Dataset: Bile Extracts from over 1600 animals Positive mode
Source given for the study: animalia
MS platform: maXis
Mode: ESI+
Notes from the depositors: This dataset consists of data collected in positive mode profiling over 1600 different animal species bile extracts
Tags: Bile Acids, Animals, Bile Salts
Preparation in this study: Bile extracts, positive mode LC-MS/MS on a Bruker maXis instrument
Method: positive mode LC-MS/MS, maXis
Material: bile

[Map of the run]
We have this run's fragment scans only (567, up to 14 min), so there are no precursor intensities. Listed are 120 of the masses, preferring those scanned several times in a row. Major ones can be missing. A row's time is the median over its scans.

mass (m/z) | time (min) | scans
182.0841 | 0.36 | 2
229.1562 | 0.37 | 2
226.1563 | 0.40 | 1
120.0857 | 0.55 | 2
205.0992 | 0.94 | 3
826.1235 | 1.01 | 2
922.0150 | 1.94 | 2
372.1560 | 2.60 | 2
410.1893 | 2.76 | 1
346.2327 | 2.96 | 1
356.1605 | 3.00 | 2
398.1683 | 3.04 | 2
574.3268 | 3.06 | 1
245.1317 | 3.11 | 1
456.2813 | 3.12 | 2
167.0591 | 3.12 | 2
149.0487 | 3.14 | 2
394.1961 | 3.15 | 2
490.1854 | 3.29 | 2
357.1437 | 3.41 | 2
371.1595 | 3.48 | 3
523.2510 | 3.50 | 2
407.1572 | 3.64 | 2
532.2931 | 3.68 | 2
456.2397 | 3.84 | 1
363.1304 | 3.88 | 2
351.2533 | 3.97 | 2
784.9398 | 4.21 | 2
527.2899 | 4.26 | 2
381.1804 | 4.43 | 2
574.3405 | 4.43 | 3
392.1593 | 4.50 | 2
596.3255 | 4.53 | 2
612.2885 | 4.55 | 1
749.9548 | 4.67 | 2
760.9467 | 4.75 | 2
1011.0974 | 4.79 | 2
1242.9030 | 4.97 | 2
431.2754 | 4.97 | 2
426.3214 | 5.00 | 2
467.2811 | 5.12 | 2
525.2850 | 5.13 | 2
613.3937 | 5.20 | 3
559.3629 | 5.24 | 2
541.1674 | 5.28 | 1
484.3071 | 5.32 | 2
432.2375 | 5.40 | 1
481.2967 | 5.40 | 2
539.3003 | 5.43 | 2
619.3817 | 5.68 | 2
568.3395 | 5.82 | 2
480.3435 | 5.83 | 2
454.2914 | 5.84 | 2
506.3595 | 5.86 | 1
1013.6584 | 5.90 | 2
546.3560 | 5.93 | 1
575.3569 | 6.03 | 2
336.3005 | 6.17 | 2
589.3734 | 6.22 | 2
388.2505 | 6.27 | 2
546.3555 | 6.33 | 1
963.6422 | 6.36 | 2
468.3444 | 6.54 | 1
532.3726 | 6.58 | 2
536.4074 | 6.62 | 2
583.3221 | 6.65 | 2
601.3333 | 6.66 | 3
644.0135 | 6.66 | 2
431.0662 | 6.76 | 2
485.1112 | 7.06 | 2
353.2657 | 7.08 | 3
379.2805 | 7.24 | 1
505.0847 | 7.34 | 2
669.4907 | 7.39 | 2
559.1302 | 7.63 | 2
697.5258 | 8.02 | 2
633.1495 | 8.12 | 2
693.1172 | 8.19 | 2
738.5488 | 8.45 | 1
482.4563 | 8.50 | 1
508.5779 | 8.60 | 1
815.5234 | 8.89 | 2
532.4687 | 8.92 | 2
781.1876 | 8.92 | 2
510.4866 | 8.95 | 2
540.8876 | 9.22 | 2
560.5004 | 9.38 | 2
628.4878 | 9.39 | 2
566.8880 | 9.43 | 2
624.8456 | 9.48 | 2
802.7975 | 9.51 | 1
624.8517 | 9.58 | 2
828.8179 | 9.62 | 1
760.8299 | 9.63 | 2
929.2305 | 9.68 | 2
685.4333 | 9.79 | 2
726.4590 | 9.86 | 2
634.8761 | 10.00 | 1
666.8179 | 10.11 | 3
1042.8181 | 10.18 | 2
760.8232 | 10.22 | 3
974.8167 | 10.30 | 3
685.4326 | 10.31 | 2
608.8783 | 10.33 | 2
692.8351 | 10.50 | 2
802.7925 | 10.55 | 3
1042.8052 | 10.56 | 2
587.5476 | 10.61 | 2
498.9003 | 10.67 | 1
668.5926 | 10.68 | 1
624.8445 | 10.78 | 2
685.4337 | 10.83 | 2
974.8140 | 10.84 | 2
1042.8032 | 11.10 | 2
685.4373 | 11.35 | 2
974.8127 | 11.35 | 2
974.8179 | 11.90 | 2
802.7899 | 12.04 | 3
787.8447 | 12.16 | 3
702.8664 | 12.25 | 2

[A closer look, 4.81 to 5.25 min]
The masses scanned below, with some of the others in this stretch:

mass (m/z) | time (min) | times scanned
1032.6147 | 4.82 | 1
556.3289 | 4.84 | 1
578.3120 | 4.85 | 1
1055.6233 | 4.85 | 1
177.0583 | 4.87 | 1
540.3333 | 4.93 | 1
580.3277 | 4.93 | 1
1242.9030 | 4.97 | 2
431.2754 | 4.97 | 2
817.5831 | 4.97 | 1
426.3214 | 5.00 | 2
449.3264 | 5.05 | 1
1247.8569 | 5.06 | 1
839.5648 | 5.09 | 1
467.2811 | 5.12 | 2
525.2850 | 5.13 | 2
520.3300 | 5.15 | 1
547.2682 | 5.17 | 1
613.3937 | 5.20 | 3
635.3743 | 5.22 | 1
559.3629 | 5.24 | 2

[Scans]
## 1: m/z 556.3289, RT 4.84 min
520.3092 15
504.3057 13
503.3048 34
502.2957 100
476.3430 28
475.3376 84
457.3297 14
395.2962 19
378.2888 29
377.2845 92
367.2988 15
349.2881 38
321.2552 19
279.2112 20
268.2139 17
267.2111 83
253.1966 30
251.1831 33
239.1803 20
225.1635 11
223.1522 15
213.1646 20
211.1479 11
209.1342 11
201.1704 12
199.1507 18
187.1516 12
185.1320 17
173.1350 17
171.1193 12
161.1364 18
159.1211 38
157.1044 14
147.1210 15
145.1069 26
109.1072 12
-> C29H50NO7S+; most likely C29H49NO7S as [M+H]+. No structure assigned. Likely class: Steroids and steroid derivatives.
Annotated peaks:
  m/z 520.3092 C29H46NO5S+ loss of 2 H2O
  m/z 503.3048 C26H47O7S+ loss of C3H3N
  m/z 502.2957 C29H44NO4S+ loss of 3 H2O
  m/z 475.3376 C29H47O5+ loss of H3NO2S
  m/z 349.2881 C26H37+
  m/z 225.1635 C17H21+
  m/z 213.1646 C16H21+
  m/z 211.1479 C16H19+
  m/z 199.1507 C12H23S+
  m/z 187.1516 C11H23S+
  m/z 185.1320 C14H17+
  m/z 173.1350 C10H21S+
  m/z 171.1193 C10H19S+
  m/z 161.1364 C9H21S+
  m/z 159.1211 C9H19S+
  m/z 157.1044 C9H17S+
  m/z 147.1210 C8H19S+
Possible structures for C29H49NO7S [M+H]+ (probability):
  CC(=CCCC(C)C1CCC2C3C(O)CC4CC(O)CCC4(C)C3CC(O)C12C)C(=O)NCCS(=O)(=O)O (in silico) 0.12
  something else 0.88

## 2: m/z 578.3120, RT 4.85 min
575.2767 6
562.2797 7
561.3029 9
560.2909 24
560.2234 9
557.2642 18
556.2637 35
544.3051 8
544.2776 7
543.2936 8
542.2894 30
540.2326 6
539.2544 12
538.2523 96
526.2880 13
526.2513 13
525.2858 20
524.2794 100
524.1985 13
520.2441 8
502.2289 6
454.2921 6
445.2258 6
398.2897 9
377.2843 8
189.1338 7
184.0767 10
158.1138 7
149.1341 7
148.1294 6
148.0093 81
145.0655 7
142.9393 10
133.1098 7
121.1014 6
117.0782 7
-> Comes out with scan 1, and together they fit one molecule, C29H49NO7S, as [M+H]+ there and [M+Na]+ here. So this ion is probably C29H49NNaO7S+.

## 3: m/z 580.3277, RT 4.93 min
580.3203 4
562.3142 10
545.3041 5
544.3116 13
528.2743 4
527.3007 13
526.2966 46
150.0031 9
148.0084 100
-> C29H51NNaO7S+; most likely C29H51NO7S as [M+Na]+. No structure assigned. Much of the strong signal is not assigned to this ion.

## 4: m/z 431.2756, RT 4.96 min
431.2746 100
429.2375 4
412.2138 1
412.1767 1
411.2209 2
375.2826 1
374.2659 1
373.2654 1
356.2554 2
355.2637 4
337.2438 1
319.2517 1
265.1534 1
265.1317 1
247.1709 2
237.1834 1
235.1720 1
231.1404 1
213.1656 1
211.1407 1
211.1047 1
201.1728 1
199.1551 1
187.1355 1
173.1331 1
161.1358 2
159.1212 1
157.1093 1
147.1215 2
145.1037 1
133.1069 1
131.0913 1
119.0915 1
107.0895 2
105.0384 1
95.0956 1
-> Ion formula C24H40NaO5+; adduct and structure open. This scan alone may not settle the call.

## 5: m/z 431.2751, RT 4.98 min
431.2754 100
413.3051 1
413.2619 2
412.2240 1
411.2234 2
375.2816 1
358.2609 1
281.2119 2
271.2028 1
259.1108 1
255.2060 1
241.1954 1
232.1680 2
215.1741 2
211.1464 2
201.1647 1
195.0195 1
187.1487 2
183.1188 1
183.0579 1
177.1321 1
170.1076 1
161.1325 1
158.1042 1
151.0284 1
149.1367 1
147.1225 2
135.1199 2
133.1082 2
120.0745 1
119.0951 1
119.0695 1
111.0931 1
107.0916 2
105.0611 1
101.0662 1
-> Ion formula C24H40NaO5+; adduct and structure open. This scan alone may not settle the call.

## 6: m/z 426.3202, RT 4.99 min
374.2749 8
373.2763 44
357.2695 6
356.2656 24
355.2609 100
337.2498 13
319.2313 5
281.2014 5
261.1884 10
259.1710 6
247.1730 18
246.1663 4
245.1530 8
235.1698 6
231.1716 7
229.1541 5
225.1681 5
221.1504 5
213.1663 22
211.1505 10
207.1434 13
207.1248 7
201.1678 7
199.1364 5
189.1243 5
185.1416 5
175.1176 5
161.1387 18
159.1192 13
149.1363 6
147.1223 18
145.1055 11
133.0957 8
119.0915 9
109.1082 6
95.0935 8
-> C24H44NO5+; most likely C24H40O5 as [M+NH4]+. No structure assigned. Likely class: Steroids and steroid derivatives.
Annotated peaks:
  m/z 373.2763 C24H37O3+ loss of 2 H2O + NH3
  m/z 355.2609 C24H35O2+
  m/z 337.2498 C24H33O+
  m/z 235.1698 C15H23O2+
Possible structures for C24H40O5 [M+NH4]+ (probability):
  Muricholic acid, CC(CCC(=O)O)C1CCC2C3C(O)C(O)C4CC(O)CCC4(C)C3CCC12C 0.28
  cholic acid, CC(CCC(=O)O)C1CCC2C3C(O)CC4CC(O)CCC4(C)C3CC(O)C12C 0.05
  1beta,3alpha,7alpha-Trihydroxy-5beta-cholan-24-oic Acid, CC(CCC(=O)O)C1CCC2C3C(O)CC4CC(O)CC(O)C4(C)C3CCC12C 0.04
  CC(CCC(=O)O)C1CC(O)C2C3CCC4CC(O)CCC4(C)C3C(O)CC12C 0.04
  1,3,12-Trihydroxycholan-24-oic acid, CC(CCC(=O)O)C1CCC2C3CCC4CC(O)CC(O)C4(C)C3CC(O)C12C 0.04
  something else 0.55

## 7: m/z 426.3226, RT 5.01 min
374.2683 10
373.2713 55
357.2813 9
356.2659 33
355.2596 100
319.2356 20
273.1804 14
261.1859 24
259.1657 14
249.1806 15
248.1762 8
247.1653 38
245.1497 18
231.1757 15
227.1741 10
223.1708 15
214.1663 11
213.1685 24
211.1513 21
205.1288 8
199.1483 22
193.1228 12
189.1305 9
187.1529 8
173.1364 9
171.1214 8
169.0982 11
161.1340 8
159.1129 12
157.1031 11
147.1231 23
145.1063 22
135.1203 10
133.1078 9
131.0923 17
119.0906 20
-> [M+NH4]+ of C24H40O5; a weak lead is cholic acid, CC(CCC(=O)O)C1CCC2C3C(O)CC4CC(O)CCC4(C)C3CC(O)C12C or something close to it. Much of the strong signal is not assigned to this ion.

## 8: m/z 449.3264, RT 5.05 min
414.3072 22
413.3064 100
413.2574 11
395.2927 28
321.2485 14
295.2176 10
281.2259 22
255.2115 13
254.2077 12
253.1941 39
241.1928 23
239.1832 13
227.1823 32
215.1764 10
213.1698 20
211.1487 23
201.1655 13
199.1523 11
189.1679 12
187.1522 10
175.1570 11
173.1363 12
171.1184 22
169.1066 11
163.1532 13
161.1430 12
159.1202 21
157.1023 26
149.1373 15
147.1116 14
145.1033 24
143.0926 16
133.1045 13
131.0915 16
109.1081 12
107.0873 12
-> Ion formula C27H45O5+; adduct and structure open. Much of the strong signal is not assigned to this ion.

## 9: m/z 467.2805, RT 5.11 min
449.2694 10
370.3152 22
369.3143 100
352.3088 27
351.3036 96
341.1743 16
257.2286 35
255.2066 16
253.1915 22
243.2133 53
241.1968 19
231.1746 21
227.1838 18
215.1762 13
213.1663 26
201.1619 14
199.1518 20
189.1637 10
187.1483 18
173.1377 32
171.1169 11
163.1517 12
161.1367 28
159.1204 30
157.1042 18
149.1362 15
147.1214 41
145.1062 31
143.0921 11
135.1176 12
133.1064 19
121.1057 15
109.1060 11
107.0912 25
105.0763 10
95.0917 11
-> C26H43O5S+; most likely C26H46O7S as [M+H-2H2O]+. No structure assigned. Likely class: Steroids and steroid derivatives.
Annotated peaks:
  m/z 449.2694 C26H41O4S+ loss of H2O
  m/z 369.3143 C26H41O+ loss of H2O4S
  m/z 341.1743 C18H29O4S+
  m/z 257.2286 C16H33S+
  m/z 243.2133 C15H31S+
  m/z 231.1746 C16H23O+
  m/z 227.1838 C14H27S+
  m/z 213.1663 C13H25S+
  m/z 201.1619 C15H21+
  m/z 199.1518 C12H23S+
  m/z 189.1637 C14H21+
  m/z 187.1483 C14H19+
  m/z 171.1169 C13H15+
  m/z 161.1367 C9H21S+
  m/z 159.1204 C9H19S+
  m/z 157.1042 C9H17S+
  m/z 147.1214 C8H19S+
  m/z 135.1176 C10H15+

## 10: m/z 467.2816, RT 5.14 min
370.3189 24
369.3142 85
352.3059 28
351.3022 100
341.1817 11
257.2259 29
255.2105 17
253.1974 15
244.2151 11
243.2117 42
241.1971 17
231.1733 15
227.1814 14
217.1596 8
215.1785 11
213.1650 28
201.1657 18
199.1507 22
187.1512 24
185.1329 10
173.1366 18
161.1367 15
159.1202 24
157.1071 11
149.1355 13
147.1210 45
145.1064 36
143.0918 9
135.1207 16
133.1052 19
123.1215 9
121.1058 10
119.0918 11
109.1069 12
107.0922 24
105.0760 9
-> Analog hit: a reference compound | CC(CCCC(C)(O)COS(=O)(=O)O)C1CCC2C3C(O)CC4CC(O)CCC4(C)C3CC(O)C12C | [M+H-2H2O]+ | delta -30.0106 | -CH2O. That gives C26H43O5S+. The link is tentative.
Annotated peaks:
  m/z 369.3142 C26H41O+ loss of H2O4S
  m/z 257.2259 C19H29+
  m/z 255.2105 C19H27+
  m/z 253.1974 C16H29S+
  m/z 227.1814 C14H27S+
  m/z 215.1785 C16H23+
  m/z 201.1657 C12H25S+
  m/z 199.1507 C12H23S+
  m/z 187.1512 C11H23S+
  m/z 185.1329 C14H17+
  m/z 173.1366 C10H21S+
  m/z 161.1367 C9H21S+
  m/z 159.1202 C9H19S+
  m/z 147.1210 C8H19S+
  m/z 133.1052 C7H17S+

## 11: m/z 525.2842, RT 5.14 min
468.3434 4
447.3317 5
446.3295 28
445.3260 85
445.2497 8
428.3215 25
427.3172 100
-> C26H46NaO7S+; most likely C26H46O7S as [M+Na]+. No structure assigned. Likely class: Steroids and steroid derivatives.
Annotated peaks:
  m/z 445.3260 C26H46NaO4+ loss of SO3
  m/z 427.3172 C26H44NaO3+ loss of H2O4S

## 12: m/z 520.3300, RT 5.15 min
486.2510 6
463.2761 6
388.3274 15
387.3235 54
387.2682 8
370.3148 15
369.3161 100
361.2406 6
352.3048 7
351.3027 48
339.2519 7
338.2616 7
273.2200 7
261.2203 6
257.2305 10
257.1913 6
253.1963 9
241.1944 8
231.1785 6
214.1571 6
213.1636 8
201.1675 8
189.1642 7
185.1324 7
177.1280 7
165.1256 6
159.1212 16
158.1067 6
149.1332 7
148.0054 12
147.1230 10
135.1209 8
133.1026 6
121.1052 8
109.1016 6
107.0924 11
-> Appears at about the same time as scan 11, and the two masses fit one molecule, C26H46O7S, as [M+Na]+ there and [M+NH4]+ here. The ion is then C26H50NO7S+.
Annotated peaks:
  m/z 387.2682 C25H39OS+
  m/z 370.3148 C22H44NOS+
  m/z 369.3161 C23H45OS+
  m/z 361.2406 C19H37O4S+
  m/z 339.2519 C20H35O4+
  m/z 273.2200 C19H29O+
  m/z 261.2203 C18H29O+
  m/z 257.2305 C16H33S+
  m/z 241.1944 C18H25+
  m/z 231.1785 C13H27OS+
  m/z 214.1571 C15H20N+
  m/z 213.1636 C16H21+
  m/z 201.1675 C12H25S+
  m/z 189.1642 C14H21+
  m/z 185.1324 C14H17+
  m/z 177.1280 C12H17O+
  m/z 165.1256 C11H17O+
  m/z 159.1212 C9H19S+
  m/z 149.1332 C11H17+
  m/z 109.1016 C8H13+

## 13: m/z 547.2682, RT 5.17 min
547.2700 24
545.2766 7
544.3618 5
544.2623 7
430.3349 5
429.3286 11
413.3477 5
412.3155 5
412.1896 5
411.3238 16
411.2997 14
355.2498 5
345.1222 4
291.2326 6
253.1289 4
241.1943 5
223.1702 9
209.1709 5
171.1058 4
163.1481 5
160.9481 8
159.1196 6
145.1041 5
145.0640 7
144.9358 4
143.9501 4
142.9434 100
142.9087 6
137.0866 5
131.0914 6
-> Comes out with scan 11, and the two masses fit one molecule, C26H46O7S, as [M+Na]+ there and [M+2Na-H]+ here. Without that clue: Best ion formula, uncertain: C28H44NaO7S+. Another ion of the same compound would help confirm this. Much of the strong signal is not assigned to this ion.

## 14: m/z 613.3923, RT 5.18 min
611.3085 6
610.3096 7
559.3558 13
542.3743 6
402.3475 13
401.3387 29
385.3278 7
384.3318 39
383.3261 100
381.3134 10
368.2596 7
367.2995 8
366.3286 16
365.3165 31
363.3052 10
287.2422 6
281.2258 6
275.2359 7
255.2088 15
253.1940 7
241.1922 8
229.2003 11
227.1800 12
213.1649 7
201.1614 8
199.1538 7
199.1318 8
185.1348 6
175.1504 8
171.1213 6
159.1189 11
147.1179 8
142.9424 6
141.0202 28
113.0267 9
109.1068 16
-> Ion formula C33H57O10+; adduct and structure open. This scan alone may not settle the call. Much of the strong signal is not assigned to this ion.

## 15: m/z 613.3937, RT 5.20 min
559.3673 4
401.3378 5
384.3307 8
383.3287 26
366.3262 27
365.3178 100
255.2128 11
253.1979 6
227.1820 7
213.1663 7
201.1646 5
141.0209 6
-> C33H57O10+; most likely C33H56O10 as [M+H]+. No structure assigned. Much of the strong signal is not assigned to this ion.

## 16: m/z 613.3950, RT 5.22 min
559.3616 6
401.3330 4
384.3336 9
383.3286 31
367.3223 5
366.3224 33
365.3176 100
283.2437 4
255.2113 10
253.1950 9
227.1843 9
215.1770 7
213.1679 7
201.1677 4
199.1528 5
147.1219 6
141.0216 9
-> Best ion formula, uncertain: C33H57O10+. This scan alone may not settle the call. Much of the strong signal is not assigned to this ion.

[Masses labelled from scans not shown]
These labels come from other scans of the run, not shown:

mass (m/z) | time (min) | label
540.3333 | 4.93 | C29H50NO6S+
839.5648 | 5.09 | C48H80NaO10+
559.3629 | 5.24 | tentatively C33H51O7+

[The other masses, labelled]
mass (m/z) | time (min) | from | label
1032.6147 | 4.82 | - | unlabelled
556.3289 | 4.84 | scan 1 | probably C29H49NO7S [M+H]+
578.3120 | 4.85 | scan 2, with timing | probably [M+Na]+ of the molecule that gives 556.3289 (C29H49NO7S)
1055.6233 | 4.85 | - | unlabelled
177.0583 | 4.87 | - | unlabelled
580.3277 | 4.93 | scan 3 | probably C29H51NO7S [M+Na]+ (the spectrum may be mixed)
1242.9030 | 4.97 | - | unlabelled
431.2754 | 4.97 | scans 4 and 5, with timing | probably [M+Na]+ of the molecule that gives 426.3214 (tentatively cholic acid or an isomer)
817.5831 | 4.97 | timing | probably [2M+H]+ of the molecule that gives 426.3214 (tentatively cholic acid or an isomer)
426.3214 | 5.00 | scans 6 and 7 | tentatively cholic acid or an isomer, C24H40O5 [M+NH4]+ (the spectrum may be mixed)
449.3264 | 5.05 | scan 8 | probably C27H45O5+ (the spectrum may be mixed)
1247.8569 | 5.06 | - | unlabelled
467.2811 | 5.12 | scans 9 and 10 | probably C26H46O7S [M+H-2H2O]+
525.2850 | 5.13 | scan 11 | probably C26H46O7S [M+Na]+
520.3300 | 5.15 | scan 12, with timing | probably [M+NH4]+ of the molecule that gives 525.2850 (C26H46O7S)
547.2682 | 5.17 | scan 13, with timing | tentatively C28H44NaO7S+ (the spectrum may be mixed), though it may just be [M+2Na-H]+ of the molecule that gives 525.2850 (C26H46O7S)
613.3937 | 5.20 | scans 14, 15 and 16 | probably C33H56O10 [M+H]+ (the spectrum may be mixed)
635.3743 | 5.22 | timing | probably [M+Na]+ of the molecule that gives 613.3937 (C33H56O10)

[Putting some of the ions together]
- At 4.84 min, 2 masses probably come from one molecule, C29H49NO7S: 556.3289 [M+H]+ and 578.3120 [M+Na]+.
- At 5.00 min, 3 masses probably come from one molecule, tentatively cholic acid or an isomer (C24H40O5): 426.3214 [M+NH4]+, 431.2754 [M+Na]+ and 817.5831 [2M+H]+.
- At 5.13 min, 2 masses probably come from one molecule, C26H46O7S: 525.2850 [M+Na]+ and 520.3300 [M+NH4]+.
- At 5.20 min, 2 masses probably come from one molecule, C33H56O10: 613.3937 [M+H]+ and 635.3743 [M+Na]+.